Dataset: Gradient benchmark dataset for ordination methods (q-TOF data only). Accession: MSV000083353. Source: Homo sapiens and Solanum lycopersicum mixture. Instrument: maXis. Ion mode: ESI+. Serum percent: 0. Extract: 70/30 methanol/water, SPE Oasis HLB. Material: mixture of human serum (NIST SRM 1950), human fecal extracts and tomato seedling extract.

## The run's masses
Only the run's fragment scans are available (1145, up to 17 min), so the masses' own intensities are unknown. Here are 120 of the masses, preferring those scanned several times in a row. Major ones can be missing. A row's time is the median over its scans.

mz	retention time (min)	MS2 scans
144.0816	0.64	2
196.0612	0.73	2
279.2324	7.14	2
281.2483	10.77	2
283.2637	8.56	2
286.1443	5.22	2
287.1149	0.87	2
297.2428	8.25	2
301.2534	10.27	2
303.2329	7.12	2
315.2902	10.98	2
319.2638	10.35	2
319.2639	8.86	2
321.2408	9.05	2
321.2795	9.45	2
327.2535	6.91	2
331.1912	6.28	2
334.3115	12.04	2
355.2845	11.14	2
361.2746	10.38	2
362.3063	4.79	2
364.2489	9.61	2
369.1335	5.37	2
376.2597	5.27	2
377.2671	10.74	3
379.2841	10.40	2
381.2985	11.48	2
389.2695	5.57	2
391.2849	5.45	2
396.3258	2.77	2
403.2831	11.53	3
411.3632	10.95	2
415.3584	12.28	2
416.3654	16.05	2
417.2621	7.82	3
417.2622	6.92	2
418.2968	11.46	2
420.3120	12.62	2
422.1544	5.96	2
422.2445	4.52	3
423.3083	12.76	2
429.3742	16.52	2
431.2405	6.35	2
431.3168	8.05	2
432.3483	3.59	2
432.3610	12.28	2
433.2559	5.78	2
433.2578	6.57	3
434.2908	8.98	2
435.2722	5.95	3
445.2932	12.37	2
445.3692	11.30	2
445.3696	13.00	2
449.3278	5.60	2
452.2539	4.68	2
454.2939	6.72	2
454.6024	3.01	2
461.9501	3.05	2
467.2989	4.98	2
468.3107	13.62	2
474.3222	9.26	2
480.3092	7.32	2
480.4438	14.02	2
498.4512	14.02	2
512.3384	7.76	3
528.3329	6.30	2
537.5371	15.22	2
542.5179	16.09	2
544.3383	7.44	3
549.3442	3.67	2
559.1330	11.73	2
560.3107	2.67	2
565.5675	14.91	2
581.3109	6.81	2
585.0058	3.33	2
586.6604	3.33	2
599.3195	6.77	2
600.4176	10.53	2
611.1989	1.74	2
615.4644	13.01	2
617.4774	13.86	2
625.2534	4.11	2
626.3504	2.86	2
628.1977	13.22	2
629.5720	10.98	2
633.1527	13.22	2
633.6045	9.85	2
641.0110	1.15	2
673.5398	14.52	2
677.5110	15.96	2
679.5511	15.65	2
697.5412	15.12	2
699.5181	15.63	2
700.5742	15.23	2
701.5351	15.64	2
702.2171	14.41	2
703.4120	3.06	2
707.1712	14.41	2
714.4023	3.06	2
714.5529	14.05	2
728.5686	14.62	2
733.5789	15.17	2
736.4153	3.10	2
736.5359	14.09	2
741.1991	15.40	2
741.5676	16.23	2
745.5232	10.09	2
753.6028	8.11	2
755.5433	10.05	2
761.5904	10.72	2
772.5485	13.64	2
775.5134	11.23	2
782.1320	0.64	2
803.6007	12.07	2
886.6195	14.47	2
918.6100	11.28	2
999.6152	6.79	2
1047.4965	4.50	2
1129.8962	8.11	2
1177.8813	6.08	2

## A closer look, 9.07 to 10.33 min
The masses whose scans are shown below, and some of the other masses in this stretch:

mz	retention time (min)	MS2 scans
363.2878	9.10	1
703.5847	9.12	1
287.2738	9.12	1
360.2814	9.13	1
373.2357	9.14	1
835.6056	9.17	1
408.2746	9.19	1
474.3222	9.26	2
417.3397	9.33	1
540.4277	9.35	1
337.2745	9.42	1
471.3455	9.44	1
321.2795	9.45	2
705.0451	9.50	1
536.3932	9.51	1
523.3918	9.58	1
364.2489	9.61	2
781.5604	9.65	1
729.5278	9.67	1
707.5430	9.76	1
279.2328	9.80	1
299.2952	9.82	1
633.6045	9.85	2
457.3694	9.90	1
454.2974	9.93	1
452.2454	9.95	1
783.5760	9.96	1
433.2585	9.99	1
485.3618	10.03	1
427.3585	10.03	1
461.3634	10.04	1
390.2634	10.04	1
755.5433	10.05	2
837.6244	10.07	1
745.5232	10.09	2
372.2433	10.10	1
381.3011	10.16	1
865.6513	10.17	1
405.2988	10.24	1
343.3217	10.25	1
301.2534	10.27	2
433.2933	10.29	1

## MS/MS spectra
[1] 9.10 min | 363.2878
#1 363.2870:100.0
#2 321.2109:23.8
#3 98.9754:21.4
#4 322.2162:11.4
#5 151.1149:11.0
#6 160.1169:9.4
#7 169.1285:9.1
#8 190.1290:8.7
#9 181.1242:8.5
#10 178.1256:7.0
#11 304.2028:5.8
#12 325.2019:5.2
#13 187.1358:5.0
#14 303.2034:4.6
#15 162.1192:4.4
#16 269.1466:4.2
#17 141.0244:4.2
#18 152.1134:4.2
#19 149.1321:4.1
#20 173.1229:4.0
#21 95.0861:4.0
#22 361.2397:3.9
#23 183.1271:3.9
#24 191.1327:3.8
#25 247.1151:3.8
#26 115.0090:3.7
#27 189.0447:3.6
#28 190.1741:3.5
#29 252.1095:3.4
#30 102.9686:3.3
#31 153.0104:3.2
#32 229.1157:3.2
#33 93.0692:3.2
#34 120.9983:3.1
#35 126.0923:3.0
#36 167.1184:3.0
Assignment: The ion is C21H40NaO3+. Another ion of the same compound would help confirm this.

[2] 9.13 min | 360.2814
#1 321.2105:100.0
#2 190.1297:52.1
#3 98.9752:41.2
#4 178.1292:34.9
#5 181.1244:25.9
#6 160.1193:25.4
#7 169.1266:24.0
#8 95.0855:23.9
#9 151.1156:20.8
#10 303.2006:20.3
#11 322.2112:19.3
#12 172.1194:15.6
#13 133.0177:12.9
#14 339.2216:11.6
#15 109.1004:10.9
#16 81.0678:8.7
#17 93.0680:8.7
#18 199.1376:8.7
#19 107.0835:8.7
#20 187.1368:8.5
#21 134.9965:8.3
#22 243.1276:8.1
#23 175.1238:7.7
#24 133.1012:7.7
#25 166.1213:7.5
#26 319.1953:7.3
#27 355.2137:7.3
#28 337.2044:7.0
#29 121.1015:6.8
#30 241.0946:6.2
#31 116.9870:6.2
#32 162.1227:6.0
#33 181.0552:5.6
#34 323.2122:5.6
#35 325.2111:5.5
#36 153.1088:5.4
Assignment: Fragments with one fitting formula: 133.1012 C10H13+, 121.1015 C9H13+, 95.0855 C7H11+. Formula: undetermined. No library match.

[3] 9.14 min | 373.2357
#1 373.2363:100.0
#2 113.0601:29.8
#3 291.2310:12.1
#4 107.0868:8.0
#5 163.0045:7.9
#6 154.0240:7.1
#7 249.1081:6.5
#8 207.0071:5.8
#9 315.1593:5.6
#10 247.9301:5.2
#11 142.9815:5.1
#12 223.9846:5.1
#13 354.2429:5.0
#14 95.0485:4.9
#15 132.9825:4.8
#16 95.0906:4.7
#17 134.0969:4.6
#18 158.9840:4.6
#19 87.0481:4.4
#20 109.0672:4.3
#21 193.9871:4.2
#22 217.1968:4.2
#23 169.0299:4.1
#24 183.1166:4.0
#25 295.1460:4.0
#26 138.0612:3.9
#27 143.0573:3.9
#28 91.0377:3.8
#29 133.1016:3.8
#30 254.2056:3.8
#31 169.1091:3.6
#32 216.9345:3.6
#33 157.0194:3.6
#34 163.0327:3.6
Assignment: Tentative composition C21H34NaO4+.

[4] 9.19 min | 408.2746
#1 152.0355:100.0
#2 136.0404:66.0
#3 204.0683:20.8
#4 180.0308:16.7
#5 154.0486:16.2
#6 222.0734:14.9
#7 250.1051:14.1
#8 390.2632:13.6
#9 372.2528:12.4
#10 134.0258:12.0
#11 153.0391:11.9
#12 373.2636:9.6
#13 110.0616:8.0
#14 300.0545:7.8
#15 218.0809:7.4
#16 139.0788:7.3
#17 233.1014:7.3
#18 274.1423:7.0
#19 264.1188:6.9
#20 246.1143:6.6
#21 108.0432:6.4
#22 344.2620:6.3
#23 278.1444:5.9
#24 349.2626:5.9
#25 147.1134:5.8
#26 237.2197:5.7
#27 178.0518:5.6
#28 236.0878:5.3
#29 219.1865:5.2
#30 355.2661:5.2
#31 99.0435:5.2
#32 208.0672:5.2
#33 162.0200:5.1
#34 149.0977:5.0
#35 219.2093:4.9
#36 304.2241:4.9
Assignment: The ion is C23H38NO5+. A better scan would help confirm this.

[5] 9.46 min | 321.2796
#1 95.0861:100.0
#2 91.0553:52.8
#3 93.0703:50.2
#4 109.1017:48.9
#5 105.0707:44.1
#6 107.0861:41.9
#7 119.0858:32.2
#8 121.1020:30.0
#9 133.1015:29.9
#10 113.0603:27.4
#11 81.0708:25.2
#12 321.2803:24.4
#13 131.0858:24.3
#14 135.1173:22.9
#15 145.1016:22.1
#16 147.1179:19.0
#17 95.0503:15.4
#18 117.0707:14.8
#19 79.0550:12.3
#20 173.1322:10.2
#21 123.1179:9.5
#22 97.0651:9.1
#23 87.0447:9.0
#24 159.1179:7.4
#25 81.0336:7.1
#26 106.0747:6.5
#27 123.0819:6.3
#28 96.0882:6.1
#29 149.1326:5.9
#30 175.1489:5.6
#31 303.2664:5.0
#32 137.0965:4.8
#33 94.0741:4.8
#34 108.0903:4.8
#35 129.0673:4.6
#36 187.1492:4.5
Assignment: C21H37O2+; most likely C21H36O2 as [M+H]+. No structure assigned.
Ranked candidates for C21H36O2 [M+H]+: pregnanediol, CC(O)C1CCC2C3CCC4CC(O)CCC4(C)C3CCC12C (0.12); bolasterone m, CC1CC2CC(O)CCC2(C)C2CCC3(C)C(CCC3(C)O)C12 (0.06); CC12CCCC(CO)C1CCC1C2CCC2(C)C1CCC2(C)O (0.04); not listed (0.78)
Assigned peaks: 321.2803: precursor; 175.1489: C13H19+; 173.1322: C13H17+; 159.1179: C12H15+; 149.1326: C11H17+; 145.1016: C11H13+; 137.0965: C9H13O+; 135.1173: C10H15+; 133.1015: C10H13+; 131.0858: C10H11+; 123.1179: C9H15+; 121.1020: C9H13+; 119.0858: C9H11+; 117.0707: C9H9+; 113.0603: C6H9O2+; 109.1017: C8H13+; 107.0861: C8H11+; 105.0707: C8H9+; 97.0651: C6H9O+; 95.0861: C7H11+; 93.0703: C7H9+; 91.0553: C7H7+; 87.0447: C4H7O2+; 81.0708: C6H9+; 81.0336: C5H5O+; 79.0550: C6H7+

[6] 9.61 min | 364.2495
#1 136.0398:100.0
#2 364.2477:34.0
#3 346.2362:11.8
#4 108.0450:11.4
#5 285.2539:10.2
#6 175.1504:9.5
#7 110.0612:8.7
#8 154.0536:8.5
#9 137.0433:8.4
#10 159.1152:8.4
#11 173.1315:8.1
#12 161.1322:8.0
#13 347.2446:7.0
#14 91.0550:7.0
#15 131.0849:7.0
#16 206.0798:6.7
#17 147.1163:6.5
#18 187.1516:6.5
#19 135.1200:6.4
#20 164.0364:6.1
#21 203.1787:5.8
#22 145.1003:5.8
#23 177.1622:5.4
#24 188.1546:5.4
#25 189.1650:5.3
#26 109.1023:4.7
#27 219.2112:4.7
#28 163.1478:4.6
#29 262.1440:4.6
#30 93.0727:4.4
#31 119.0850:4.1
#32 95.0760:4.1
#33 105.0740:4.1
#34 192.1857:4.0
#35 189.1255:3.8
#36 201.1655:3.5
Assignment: Tentative composition C21H34NO4+. A better scan would help confirm this.
Assigned peaks: 364.2477: precursor; 262.1440: C15H20NO3+; 219.2112: C16H27+; 203.1787: C15H23+; 163.1478: C12H19+; 161.1322: C12H17+; 147.1163: C11H15+; 145.1003: C11H13+; 136.0398: C7H6NO2+; 131.0849: C10H11+; 119.0850: C9H11+; 108.0450: C6H6NO+; 91.0550: C7H7+

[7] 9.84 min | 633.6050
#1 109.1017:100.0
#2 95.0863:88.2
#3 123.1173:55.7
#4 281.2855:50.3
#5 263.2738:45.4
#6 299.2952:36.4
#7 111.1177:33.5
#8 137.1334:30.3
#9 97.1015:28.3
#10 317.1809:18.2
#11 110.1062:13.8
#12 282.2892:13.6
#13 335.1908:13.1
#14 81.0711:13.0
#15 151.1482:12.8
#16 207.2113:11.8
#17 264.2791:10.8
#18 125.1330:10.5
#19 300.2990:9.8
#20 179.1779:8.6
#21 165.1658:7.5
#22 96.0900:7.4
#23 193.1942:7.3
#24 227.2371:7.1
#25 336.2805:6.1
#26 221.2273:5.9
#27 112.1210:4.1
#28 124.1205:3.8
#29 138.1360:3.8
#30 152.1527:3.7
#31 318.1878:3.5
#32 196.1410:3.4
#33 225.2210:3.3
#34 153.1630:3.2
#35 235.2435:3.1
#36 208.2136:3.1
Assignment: Fragments with one fitting formula: 151.1482 C11H19+, 125.1330 C9H17+, 123.1173 C9H15+, 109.1017 C8H13+, 97.1015 C7H13+. Formula: undetermined. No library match.

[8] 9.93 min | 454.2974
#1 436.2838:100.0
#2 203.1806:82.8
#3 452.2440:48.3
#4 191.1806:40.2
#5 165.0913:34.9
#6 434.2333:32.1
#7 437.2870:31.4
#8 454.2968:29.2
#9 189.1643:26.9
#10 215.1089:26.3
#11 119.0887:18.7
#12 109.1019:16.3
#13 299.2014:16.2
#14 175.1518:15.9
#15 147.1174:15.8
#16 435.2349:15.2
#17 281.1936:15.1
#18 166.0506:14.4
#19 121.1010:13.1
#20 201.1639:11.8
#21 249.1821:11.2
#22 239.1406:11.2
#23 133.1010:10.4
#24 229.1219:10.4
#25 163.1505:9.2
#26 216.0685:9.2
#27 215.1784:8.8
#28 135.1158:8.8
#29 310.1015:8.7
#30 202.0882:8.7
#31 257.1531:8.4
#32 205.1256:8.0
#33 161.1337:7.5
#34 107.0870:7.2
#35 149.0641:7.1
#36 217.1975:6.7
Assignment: Fragments with one fitting formula: 165.0913 C10H13O2+, 147.1174 C11H15+, 133.1010 C10H13+, 121.1010 C9H13+. Formula: undetermined. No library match.

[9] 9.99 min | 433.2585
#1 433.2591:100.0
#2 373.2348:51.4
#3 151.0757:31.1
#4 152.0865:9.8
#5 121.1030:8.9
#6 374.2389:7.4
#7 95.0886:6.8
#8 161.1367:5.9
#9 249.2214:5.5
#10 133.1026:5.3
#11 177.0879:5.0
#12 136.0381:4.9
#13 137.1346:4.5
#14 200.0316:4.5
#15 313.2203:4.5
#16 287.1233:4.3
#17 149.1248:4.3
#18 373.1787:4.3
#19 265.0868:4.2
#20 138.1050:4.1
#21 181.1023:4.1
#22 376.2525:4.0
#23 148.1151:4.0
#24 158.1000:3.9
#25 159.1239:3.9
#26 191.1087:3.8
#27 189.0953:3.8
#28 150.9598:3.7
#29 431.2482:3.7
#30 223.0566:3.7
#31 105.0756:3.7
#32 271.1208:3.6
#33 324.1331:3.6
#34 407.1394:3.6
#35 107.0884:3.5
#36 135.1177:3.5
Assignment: Tentative composition C25H37O6+.

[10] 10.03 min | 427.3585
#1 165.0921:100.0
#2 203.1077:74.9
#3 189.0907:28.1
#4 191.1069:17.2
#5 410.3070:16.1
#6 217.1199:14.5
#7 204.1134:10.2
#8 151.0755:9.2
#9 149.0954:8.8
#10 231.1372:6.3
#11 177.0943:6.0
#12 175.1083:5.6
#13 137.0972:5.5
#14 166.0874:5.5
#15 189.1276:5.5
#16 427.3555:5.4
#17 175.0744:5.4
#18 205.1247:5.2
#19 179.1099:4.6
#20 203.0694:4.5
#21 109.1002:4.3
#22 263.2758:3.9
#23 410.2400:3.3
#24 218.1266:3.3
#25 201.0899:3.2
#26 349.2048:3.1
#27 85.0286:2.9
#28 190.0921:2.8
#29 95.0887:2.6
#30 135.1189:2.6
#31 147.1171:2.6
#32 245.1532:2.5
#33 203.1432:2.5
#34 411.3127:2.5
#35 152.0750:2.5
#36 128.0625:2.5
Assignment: Tentative composition C29H47O2+. Another ion of the same compound would help confirm this.
Assigned peaks: 427.3555: precursor; 231.1372: C15H19O2+; 203.1077: C13H15O2+; 191.1069: C12H15O2+; 189.1276: C13H17O+; 189.0907: C12H13O2+; 165.0921: C10H13O2+; 151.0755: C9H11O2+; 149.0954: C10H13O+

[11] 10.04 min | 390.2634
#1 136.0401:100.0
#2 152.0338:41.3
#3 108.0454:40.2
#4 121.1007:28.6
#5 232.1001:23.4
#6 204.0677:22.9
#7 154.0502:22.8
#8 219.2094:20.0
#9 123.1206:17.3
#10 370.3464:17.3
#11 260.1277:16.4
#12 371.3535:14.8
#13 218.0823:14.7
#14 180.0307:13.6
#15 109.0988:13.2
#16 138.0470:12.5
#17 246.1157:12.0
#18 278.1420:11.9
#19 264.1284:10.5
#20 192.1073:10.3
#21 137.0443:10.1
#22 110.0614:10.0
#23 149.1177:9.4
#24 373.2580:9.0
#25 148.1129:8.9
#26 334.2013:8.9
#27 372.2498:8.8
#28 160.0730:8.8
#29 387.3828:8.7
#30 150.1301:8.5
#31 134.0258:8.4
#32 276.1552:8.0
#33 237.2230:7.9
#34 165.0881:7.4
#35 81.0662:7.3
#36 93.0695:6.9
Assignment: Tentative composition C23H36NO4+. A better scan would help confirm this.
Assigned peaks: 334.2013: C19H28NO4+; 260.1277: C15H18NO3+; 218.0823: C12H12NO3+; 154.0502: C7H8NO3+; 152.0338: C7H6NO3+; 149.1177: C7H17O3+; 148.1129: C10H14N+; 136.0401: C7H6NO2+; 121.1007: C9H13+; 108.0454: C6H6NO+; 93.0695: C7H9+

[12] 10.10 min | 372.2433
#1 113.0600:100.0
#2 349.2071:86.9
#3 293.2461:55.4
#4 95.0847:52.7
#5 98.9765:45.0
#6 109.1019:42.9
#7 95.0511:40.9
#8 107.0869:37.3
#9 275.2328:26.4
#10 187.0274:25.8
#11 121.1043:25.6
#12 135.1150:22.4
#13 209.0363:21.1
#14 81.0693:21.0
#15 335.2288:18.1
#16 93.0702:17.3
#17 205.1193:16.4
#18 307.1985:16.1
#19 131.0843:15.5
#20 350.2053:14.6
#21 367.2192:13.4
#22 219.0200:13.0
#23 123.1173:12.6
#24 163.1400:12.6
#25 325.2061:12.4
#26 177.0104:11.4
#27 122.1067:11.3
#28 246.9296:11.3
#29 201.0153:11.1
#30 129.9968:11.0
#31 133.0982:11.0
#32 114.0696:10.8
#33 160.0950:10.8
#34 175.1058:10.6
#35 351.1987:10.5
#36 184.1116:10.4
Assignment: Fragments with one fitting formula: 123.1173 C9H15+, 113.0600 C6H9O2+, 93.0702 C7H9+, 81.0693 C6H9+. Formula: undetermined. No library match.

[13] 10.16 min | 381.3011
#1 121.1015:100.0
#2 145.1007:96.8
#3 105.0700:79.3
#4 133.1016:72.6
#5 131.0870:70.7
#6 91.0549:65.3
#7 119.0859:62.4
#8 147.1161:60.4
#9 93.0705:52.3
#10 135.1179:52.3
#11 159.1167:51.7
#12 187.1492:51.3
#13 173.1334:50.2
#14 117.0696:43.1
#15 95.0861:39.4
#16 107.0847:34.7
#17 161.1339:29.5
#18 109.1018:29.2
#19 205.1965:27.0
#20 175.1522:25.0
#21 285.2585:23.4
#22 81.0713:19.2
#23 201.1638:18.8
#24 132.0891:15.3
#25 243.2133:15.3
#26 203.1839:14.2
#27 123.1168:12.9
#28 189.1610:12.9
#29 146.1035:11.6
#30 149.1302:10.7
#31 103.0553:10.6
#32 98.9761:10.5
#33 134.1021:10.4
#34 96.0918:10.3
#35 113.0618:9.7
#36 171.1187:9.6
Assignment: Tentative composition C23H41O4+.
Assigned peaks: 285.2585: C21H33+; 201.1638: C15H21+; 187.1492: C14H19+; 173.1334: C13H17+; 159.1167: C12H15+; 147.1161: C11H15+; 145.1007: C11H13+; 135.1179: C10H15+; 133.1016: C10H13+; 123.1168: C9H15+; 121.1015: C9H13+; 119.0859: C9H11+; 117.0696: C9H9+; 109.1018: C8H13+; 107.0847: C8H11+; 105.0700: C8H9+; 103.0553: C8H7+; 95.0861: C7H11+; 93.0705: C7H9+; 91.0549: C7H7+

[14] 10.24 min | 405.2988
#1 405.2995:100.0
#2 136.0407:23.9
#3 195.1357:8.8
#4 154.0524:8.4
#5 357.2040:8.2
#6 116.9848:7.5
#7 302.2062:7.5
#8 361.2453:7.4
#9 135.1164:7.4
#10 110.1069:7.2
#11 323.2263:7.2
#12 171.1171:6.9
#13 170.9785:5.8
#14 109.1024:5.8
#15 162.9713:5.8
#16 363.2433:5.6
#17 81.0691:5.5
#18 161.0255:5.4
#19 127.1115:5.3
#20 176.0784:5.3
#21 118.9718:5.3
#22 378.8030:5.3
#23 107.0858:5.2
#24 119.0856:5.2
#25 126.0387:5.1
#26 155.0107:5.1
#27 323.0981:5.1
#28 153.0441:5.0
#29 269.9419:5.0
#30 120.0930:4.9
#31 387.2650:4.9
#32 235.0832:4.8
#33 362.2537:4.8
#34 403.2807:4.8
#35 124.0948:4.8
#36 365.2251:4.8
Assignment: Fragments with one fitting formula: 171.1171 C13H15+, 135.1164 C10H15+, 127.1115 C8H15O+, 119.0856 C9H11+, 107.0858 C8H11+. Formula: undetermined. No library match.

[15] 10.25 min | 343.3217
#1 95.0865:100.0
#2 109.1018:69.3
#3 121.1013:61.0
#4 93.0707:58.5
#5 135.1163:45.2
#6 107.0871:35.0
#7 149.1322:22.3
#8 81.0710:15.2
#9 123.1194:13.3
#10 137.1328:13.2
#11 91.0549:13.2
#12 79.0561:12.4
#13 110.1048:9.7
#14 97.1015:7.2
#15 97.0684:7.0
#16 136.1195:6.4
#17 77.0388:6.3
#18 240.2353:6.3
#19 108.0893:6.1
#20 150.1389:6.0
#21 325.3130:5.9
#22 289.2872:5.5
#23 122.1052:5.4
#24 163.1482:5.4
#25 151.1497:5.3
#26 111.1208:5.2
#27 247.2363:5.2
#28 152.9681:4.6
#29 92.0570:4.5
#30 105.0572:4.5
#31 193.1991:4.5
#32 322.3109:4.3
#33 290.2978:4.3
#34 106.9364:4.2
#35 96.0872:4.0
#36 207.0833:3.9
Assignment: C21H43O3+; most likely C21H42O3 as [M+H]+. No structure assigned.
Assigned peaks: 163.1482: C12H19+; 149.1322: C11H17+; 137.1328: C10H17+; 135.1163: C10H15+; 121.1013: C9H13+; 109.1018: C8H13+; 97.1015: C7H13+; 95.0865: C7H11+; 93.0707: C7H9+; 91.0549: C7H7+; 77.0388: C6H5+

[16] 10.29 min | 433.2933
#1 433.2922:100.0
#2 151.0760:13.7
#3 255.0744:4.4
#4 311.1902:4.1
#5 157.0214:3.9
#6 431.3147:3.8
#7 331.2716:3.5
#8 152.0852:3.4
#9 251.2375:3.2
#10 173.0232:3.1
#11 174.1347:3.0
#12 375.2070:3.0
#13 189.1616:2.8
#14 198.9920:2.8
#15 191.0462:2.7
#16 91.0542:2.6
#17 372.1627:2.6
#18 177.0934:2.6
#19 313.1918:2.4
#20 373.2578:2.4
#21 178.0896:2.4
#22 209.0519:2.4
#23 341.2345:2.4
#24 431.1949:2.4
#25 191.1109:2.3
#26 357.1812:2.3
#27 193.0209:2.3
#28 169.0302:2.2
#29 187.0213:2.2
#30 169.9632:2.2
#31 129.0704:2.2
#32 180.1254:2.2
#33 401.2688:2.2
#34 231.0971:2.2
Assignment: Fragments with one fitting formula: 174.1347 C6H16N5O+, 151.0760 C9H11O2+, 129.0704 C10H9+, 91.0542 C7H7+. Possible markers: 91.0542 (benzyl or tropylium). Formula: undetermined. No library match.

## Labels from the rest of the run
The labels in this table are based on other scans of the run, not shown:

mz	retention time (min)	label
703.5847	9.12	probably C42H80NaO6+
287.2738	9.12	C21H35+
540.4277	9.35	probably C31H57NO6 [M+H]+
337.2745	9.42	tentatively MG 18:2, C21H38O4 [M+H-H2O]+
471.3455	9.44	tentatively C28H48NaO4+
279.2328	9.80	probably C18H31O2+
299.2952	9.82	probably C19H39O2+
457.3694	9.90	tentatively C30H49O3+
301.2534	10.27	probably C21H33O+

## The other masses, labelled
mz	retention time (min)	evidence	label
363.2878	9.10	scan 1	probably C21H40NaO3+
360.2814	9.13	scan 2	unknown
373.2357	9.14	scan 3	tentatively C21H34NaO4+
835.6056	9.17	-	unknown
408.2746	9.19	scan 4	probably C23H38NO5+
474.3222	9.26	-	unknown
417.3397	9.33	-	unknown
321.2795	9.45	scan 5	probably C21H36O2 [M+H]+
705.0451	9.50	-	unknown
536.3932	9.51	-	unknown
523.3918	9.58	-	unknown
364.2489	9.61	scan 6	tentatively C21H34NO4+
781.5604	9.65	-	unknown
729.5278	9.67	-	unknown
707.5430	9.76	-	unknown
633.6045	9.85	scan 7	unknown
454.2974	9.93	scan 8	unknown
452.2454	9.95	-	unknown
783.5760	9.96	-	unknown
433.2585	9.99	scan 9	tentatively C25H37O6+
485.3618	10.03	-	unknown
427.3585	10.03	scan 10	tentatively C29H47O2+
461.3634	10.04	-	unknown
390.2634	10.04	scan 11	tentatively C23H36NO4+
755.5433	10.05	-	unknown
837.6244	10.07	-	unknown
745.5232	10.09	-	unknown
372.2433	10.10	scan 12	unknown
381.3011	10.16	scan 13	tentatively C23H41O4+
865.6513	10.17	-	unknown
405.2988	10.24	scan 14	unknown
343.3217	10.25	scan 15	probably C21H42O3 [M+H]+
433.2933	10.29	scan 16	unknown